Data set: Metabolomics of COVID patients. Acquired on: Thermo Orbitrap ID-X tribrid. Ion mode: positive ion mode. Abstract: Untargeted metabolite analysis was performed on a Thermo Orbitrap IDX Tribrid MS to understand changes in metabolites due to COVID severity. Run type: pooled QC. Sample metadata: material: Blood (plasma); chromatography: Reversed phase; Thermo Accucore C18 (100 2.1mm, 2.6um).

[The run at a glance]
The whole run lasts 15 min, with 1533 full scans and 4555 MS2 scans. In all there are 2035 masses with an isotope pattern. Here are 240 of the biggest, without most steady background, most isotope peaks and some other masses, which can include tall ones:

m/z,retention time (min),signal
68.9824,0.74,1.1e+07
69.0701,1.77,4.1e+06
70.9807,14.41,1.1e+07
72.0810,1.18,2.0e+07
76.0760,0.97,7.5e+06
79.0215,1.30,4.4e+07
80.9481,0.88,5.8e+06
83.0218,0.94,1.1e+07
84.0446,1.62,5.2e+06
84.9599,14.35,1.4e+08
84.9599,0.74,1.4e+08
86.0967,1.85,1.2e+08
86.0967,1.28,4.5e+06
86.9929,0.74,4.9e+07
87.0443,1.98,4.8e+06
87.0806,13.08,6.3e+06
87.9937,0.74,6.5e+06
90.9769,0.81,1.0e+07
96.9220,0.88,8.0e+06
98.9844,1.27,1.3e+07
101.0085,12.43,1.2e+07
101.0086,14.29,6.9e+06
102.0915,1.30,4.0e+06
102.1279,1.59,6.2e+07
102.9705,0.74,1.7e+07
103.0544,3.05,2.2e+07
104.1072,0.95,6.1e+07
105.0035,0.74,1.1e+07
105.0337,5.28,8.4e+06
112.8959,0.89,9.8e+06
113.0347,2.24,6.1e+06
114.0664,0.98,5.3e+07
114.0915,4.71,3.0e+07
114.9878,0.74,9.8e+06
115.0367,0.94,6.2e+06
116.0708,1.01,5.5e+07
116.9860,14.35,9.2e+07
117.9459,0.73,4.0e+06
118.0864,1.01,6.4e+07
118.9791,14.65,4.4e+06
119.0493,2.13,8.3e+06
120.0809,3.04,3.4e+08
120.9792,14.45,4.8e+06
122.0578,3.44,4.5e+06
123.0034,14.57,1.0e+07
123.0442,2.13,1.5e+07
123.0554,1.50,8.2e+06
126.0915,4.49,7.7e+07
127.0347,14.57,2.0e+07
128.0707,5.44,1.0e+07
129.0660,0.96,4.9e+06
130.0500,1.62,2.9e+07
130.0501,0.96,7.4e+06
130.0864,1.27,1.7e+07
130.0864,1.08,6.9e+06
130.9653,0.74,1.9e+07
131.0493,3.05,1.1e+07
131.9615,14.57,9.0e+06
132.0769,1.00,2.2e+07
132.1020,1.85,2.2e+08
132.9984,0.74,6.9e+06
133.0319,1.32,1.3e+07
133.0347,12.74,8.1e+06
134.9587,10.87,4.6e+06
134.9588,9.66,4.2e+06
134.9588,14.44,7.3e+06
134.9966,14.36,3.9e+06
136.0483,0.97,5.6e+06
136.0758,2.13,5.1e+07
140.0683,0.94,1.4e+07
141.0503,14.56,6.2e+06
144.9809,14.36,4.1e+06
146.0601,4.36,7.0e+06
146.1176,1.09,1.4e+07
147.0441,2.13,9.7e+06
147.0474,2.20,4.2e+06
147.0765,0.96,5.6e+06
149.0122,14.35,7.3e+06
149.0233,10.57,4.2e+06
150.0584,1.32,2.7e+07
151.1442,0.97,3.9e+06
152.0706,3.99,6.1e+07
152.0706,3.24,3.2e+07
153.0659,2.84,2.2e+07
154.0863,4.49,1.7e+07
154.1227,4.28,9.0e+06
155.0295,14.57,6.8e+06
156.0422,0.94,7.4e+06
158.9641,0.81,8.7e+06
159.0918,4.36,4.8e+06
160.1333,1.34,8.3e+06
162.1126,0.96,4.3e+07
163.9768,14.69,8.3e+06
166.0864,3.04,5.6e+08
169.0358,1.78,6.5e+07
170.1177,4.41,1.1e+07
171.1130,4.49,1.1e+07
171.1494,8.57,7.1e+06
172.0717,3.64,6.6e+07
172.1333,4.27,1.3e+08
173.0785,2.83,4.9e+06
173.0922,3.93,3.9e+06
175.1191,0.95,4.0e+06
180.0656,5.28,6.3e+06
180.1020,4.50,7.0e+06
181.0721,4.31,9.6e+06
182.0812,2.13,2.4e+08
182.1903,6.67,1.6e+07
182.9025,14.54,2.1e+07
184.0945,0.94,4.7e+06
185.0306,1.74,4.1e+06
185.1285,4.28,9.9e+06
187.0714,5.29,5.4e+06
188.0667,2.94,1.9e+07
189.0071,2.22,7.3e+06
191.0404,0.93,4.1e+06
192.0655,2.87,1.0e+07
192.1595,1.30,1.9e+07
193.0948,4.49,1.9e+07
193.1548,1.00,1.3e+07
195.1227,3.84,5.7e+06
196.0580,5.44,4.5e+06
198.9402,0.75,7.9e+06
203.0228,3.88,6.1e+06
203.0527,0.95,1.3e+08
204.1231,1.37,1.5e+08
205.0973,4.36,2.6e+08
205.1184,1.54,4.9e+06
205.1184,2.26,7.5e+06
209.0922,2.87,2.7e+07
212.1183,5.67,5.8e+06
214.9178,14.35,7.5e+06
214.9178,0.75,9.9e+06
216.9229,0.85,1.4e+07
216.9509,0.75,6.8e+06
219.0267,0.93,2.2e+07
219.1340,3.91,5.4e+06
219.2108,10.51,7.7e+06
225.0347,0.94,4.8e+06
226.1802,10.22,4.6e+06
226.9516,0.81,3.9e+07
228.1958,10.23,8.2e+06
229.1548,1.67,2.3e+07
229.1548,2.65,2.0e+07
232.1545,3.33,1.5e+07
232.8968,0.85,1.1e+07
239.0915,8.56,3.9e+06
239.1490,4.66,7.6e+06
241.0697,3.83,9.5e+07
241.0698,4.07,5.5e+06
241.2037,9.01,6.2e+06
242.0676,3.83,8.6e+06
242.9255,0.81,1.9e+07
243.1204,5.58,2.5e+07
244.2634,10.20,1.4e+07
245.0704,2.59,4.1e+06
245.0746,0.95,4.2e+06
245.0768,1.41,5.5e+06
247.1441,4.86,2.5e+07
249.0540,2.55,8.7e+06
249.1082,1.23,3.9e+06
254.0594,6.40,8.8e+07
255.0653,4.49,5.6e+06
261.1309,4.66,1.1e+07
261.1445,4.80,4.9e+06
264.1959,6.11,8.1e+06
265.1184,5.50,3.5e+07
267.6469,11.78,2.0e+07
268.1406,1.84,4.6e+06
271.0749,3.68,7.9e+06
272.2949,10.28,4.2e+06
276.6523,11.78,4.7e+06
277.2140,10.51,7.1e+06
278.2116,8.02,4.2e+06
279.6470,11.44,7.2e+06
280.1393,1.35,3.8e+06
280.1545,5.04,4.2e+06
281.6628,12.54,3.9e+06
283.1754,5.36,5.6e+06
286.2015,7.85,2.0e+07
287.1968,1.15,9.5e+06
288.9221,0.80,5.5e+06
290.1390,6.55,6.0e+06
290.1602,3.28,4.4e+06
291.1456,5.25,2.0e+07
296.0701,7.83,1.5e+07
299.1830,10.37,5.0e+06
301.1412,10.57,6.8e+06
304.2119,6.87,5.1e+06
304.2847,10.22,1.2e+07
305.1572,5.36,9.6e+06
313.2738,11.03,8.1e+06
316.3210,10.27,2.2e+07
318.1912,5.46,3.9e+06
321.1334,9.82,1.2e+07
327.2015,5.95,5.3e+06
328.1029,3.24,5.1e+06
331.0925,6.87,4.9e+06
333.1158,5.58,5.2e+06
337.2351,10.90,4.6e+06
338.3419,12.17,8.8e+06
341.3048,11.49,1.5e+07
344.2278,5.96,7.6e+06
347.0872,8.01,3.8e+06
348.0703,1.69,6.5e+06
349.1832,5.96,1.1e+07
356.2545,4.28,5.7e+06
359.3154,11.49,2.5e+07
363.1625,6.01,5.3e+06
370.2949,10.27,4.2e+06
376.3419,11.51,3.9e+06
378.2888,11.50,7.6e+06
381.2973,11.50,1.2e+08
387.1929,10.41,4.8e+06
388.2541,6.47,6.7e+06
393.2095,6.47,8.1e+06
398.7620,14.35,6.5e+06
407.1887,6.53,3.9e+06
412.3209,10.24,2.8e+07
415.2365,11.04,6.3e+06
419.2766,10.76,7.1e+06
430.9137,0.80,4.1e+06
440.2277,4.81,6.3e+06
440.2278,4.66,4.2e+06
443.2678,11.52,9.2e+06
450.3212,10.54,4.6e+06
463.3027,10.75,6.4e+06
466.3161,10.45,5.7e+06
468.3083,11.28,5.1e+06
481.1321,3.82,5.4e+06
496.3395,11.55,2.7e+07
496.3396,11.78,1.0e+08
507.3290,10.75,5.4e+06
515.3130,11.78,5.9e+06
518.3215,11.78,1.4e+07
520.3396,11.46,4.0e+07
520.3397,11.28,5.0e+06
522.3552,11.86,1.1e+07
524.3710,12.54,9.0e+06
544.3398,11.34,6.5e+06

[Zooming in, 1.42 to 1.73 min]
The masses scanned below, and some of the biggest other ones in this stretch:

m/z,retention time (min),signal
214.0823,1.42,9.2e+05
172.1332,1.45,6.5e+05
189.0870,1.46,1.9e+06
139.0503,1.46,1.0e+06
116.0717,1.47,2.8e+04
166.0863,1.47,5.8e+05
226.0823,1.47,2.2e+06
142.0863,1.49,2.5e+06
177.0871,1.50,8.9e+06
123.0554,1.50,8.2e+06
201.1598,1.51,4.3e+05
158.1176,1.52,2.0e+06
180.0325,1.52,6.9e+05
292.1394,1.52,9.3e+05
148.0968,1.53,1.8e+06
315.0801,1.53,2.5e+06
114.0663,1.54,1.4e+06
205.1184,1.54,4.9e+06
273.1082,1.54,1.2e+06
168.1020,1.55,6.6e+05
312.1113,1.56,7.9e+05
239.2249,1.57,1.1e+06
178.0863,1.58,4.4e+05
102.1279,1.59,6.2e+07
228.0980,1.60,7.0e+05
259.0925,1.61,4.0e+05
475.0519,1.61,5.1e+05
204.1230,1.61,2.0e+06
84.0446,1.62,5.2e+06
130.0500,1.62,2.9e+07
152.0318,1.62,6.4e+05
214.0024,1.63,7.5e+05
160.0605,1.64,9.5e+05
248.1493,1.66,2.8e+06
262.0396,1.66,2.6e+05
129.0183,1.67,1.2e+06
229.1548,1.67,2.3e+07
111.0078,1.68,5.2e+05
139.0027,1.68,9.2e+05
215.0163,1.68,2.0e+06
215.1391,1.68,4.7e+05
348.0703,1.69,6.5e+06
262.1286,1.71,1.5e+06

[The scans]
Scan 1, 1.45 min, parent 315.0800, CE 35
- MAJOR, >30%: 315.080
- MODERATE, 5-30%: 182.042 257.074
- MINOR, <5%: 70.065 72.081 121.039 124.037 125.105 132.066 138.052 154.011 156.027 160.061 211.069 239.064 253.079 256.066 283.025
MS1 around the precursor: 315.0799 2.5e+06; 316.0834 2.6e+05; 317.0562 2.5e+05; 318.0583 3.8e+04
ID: Assigned ions: 257.074 C8H14N2NaO6+, 239.064 C8H12N2NaO5+, 182.042 C6H9NNaO4+. [M+Na]+, C10H16N2O8, O=C(O)CN(CCN(CC(=O)O)CC(=O)O)CC(=O)O, EDTA [level 2]

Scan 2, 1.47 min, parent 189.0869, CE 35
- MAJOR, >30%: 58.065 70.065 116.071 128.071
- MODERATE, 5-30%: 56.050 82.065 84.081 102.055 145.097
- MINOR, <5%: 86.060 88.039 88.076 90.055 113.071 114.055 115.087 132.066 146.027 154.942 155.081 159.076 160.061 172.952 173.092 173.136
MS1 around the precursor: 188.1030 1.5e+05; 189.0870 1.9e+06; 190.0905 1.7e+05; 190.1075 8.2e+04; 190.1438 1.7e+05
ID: Peaks explained: 128.071 C6H10NO2+, 116.071 C5H10NO2+, 84.081 C5H10N+, 70.065 C4H8N+, 58.065 C3H8N+, 56.050 C3H6N+. Ion formula C7H13N2O4+; adduct and structure open. Estimated probability 0.97.

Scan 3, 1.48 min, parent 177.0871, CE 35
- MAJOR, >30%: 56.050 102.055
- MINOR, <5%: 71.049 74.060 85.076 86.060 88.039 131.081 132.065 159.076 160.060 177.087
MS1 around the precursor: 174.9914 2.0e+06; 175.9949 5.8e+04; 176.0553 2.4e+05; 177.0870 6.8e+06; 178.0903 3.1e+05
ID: Fragment formulas: 131.081 C5H11N2O2+, 102.055 C4H8NO2+, 56.050 C3H6N+. Ion C6H13N2O4+, likely [M+H]+ of C6H12N2O4; structure open. Estimated probability 0.98. Class: Carboxylic acids and derivatives.
Structure candidates for C6H12N2O4 [M+H]+, most likely first: Ethylenediaminediacetic acid, O=C(O)CNCCNCC(=O)O (0.57); 2-[2-aminoethyl(carboxymethyl)amino]acetic acid, NCCN(CC(=O)O)CC(=O)O (0.11); none of these (0.32)

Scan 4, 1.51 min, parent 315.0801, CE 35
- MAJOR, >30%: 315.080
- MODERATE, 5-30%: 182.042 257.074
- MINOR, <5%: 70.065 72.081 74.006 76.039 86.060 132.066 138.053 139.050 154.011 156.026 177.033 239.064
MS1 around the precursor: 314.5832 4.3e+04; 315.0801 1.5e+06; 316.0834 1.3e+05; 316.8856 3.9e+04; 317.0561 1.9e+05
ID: Assigned ions: 257.074 C8H14N2NaO6+, 239.064 C8H12N2NaO5+, 182.042 C6H9NNaO4+, 138.053 C5H9NNaO2+. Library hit: EDTA; C10H16N2O8; [M+Na]+; C(C(=O)O)N(CCN(CC(=O)O)CC(=O)O)CC(=O)O.

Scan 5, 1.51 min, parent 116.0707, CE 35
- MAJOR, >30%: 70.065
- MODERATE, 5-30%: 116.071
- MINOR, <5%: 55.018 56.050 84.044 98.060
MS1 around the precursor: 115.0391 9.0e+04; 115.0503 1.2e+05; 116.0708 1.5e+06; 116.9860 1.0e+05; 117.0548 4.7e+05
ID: Ion formula C5H10NO2+; adduct and structure open. Estimated probability 1.00. Class: Carboxylic acids and derivatives.

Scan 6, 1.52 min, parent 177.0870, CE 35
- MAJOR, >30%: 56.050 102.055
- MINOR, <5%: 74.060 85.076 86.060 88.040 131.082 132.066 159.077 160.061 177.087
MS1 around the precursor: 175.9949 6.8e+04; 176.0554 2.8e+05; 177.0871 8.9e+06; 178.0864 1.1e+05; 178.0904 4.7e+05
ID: Fragments: 131.082 C5H11N2O2+, 102.055 C4H8NO2+, 56.050 C3H6N+. Ion C6H13N2O4+, likely [M+H]+ of C6H12N2O4; structure open. Estimated probability 0.98. Class: Carboxylic acids and derivatives.
Structure candidates for C6H12N2O4 [M+H]+, most likely first: Ethylenediaminediacetic acid, O=C(O)CNCCNCC(=O)O (0.57); 2-[2-aminoethyl(carboxymethyl)amino]acetic acid, NCCN(CC(=O)O)CC(=O)O (0.11); none of these (0.32)

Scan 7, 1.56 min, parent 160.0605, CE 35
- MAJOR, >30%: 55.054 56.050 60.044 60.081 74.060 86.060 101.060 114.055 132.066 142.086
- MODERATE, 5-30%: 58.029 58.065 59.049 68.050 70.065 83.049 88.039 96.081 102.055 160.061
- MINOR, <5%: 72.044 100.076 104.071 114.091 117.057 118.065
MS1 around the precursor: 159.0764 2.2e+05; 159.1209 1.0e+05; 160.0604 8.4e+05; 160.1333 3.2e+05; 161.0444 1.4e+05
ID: Assigned product ions: 132.066 C5H10NO3+, 86.060 C4H8NO+, 56.050 C3H6N+. Ion formula C6H10NO4+; adduct and structure open. May be an in-source fragment. Estimated probability 0.99.

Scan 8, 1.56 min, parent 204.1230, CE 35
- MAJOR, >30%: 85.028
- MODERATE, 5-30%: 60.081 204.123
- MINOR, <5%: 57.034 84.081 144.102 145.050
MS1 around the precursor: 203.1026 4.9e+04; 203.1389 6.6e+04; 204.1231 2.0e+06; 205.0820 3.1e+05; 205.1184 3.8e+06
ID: Fragment formulas: 145.050 C6H9O4+, 144.102 C7H14NO2+, 85.028 C4H5O2+, 60.081 C3H10N+. Level 2: Acetylcarnitine | C9H17NO4 | [M+H]+ | CC(=O)OC(CC(=O)[O-])C[N+](C)(C)C In shorthand, CAR 2:0.

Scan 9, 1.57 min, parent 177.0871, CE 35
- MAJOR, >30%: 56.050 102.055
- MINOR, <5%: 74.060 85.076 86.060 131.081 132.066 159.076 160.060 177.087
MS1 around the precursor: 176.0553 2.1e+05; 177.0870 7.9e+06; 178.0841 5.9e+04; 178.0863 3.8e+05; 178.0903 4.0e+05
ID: Fragments: 131.081 C5H11N2O2+, 102.055 C4H8NO2+, 56.050 C3H6N+. Ion C6H13N2O4+, likely [M+H]+ of C6H12N2O4; structure open. Estimated probability 0.98. Class: Carboxylic acids and derivatives.
Structure candidates for C6H12N2O4 [M+H]+, most likely first: Ethylenediaminediacetic acid, O=C(O)CNCCNCC(=O)O (0.57); 2-[2-aminoethyl(carboxymethyl)amino]acetic acid, NCCN(CC(=O)O)CC(=O)O (0.11); none of these (0.32)

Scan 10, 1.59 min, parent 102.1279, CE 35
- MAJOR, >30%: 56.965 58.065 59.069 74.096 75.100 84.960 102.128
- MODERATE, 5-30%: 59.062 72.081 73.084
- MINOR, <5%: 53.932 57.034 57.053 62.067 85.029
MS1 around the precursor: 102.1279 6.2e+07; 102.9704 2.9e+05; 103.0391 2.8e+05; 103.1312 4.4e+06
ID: Neutral losses: C2H4 to 74.096. Assigned ions: 74.096 C4H12N+, 58.065 C3H8N+. Ion formula C6H16N+; adduct and structure open. May be an in-source fragment. Much of the strong signal is not assigned to this ion.

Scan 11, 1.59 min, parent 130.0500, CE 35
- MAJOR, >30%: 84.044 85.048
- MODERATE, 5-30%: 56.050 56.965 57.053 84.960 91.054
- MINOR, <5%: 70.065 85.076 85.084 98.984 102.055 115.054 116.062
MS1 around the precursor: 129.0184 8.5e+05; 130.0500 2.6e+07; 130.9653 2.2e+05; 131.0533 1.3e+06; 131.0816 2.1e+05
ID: Neutral losses: CH2O2 to 84.044, C2H2O3 to 56.050. Peaks explained: 84.044 C4H6NO+, 56.050 C3H6N+. Ion formula C5H8NO3+; adduct and structure open. Much of the strong signal is not assigned to this ion.

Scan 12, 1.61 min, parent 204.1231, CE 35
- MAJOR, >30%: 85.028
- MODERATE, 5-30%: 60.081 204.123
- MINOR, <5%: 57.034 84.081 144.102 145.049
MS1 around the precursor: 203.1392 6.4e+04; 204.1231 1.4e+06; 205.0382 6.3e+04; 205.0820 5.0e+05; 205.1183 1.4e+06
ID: Peaks explained: 85.028 C4H5O2+, 60.081 C3H10N+. Level 2: Acetylcarnitine | C9H17NO4 | [M+H]+ | CC(=O)OC(CC(=O)[O-])C[N+](C)(C)C

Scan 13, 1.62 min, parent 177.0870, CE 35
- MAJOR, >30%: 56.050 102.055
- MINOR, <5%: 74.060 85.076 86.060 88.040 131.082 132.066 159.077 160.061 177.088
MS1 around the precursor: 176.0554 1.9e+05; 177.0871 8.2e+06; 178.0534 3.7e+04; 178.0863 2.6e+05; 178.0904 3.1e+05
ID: Fragment formulas: 131.082 C5H11N2O2+, 102.055 C4H8NO2+, 56.050 C3H6N+. Ion C6H13N2O4+, likely [M+H]+ of C6H12N2O4; structure open. Estimated probability 0.97.
Structure candidates for C6H12N2O4 [M+H]+, most likely first: Ethylenediaminediacetic acid, O=C(O)CNCCNCC(=O)O (0.57); 2-[2-aminoethyl(carboxymethyl)amino]acetic acid, NCCN(CC(=O)O)CC(=O)O (0.11); none of these (0.32)

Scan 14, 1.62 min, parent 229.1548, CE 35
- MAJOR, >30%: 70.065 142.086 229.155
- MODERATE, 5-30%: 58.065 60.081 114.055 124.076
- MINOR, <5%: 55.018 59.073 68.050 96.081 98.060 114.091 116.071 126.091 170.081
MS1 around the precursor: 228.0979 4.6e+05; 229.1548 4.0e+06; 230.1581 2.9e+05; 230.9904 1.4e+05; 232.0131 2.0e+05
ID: Peaks explained: 142.086 C7H12NO2+, 124.076 C7H10NO+, 114.055 C5H8NO2+, 70.065 C4H8N+, 60.081 C3H10N+, 58.065 C3H8N+. [M]+ of C11H21N2O3; best candidate, uncertain: Tmap, CC(C(=O)N1CCCC1C(=O)[O-])[N+](C)(C)C. Estimated probability 0.70.
Structure candidates for C11H20N2O3 [M]+, most likely first: Tmap, CC(C(=O)N1CCCC1C(=O)[O-])[N+](C)(C)C (0.70); none of these (0.30)

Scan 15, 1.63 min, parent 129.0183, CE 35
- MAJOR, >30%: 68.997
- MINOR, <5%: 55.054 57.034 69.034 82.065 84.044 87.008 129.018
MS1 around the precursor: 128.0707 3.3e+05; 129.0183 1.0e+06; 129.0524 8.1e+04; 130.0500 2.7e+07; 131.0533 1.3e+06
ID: The ion is best explained as C5H5O4+.

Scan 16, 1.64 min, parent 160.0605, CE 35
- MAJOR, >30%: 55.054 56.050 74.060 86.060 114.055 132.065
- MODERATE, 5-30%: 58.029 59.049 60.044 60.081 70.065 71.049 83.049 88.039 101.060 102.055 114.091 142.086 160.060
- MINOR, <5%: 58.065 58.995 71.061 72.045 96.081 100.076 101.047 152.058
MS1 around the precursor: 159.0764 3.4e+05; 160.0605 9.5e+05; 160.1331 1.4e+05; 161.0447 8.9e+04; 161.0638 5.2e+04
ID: Peaks explained: 132.065 C5H10NO3+, 86.060 C4H8NO+. Ion formula C6H10NO4+; adduct and structure open. May be an in-source fragment. Estimated probability 0.99.

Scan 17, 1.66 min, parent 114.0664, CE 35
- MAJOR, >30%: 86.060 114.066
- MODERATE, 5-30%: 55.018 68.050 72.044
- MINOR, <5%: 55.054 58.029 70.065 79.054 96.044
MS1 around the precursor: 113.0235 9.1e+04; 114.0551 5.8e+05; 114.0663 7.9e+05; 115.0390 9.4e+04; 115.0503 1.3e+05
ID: Assigned product ions: 72.044 C3H6NO+, 55.018 C3H3O+. Ion C4H8N3O+, likely [M+H]+ of C4H7N3O; structure open.

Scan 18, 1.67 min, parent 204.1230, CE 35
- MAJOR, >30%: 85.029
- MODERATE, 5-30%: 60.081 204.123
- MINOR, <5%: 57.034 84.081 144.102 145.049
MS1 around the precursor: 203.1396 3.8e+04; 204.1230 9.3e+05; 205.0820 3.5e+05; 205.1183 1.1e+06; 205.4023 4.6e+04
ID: Fragment formulas: 145.049 C6H9O4+, 85.029 C4H5O2+, 60.081 C3H10N+. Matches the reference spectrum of Acetylcarnitine. Formula C9H17NO4, ion [M+H]+, structure CC(=O)OC(CC(=O)[O-])C[N+](C)(C)C.

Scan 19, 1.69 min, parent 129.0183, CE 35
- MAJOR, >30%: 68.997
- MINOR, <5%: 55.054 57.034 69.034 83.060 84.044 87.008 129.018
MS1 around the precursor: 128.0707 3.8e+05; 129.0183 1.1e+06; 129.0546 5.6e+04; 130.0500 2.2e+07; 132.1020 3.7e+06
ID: Tentative composition C5H5O4+. May be an in-source fragment. Estimated probability 0.78.

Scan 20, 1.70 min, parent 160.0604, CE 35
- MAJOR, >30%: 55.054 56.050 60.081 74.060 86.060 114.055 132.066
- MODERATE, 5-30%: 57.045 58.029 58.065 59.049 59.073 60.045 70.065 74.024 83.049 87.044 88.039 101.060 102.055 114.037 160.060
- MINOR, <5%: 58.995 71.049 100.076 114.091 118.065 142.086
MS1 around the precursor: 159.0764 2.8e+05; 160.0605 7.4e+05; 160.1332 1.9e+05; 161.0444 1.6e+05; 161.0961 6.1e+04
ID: Ion formula C6H10NO4+; adduct and structure open. May be an in-source fragment. Estimated probability 0.99.

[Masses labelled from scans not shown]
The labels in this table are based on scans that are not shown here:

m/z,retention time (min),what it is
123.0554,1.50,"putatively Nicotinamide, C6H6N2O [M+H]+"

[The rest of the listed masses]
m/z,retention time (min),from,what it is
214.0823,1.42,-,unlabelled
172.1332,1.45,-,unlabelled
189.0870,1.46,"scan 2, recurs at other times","C7H13N2O4+ (perhaps background, or a peak's tail)"
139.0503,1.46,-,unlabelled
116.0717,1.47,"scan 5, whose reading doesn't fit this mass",unlabelled
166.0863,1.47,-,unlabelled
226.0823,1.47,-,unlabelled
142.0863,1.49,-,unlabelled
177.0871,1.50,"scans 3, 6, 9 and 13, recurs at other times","probably C6H12N2O4 [M+H]+ (perhaps background, or a peak's tail)"
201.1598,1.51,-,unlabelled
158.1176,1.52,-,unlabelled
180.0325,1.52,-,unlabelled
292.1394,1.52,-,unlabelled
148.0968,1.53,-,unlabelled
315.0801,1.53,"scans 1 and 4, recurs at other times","putatively EDTA, C10H16N2O8 [M+Na]+, usually a lab contaminant (perhaps background, or a peak's tail)"
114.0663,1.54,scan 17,probably C4H7N3O [M+H]+
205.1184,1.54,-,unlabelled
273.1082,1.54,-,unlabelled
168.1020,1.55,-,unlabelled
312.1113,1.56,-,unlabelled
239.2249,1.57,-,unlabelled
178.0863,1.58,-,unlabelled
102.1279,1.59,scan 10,probably C6H16N+ (the spectrum may be mixed)
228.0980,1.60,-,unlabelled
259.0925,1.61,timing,probably [2M+H]+ of the molecule that gives 130.0500 (C5H7NO3)
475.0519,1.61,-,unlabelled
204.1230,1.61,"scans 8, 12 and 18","putatively Acetylcarnitine, C9H17NO4 [M+H]+"
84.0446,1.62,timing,probably an in-source fragment of the molecule that gives 130.0500 (C5H7NO3)
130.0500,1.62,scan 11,"probably C5H8NO3+ (the spectrum may be mixed), which with 152.0318, 259.0925 and 84.0446 fits [M+H]+ of C5H7NO3"
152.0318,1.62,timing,probably [M+Na]+ of the molecule that gives 130.0500 (C5H7NO3)
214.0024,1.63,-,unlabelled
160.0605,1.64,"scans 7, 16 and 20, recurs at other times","C6H10NO4+ (perhaps background, or a peak's tail)"
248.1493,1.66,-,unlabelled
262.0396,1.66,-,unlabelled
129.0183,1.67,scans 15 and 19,C5H5O4+
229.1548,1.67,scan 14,"tentatively Tmap, C11H21N2O3 [M]+"
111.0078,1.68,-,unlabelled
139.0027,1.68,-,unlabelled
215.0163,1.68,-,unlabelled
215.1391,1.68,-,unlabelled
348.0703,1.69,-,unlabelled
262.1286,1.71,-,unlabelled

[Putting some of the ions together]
- At 1.62 min, 4 masses probably come from one molecule, C5H7NO3: 130.0500 [M+H]+, 152.0318 [M+Na]+, 259.0925 [2M+H]+ and 84.0446 fragment.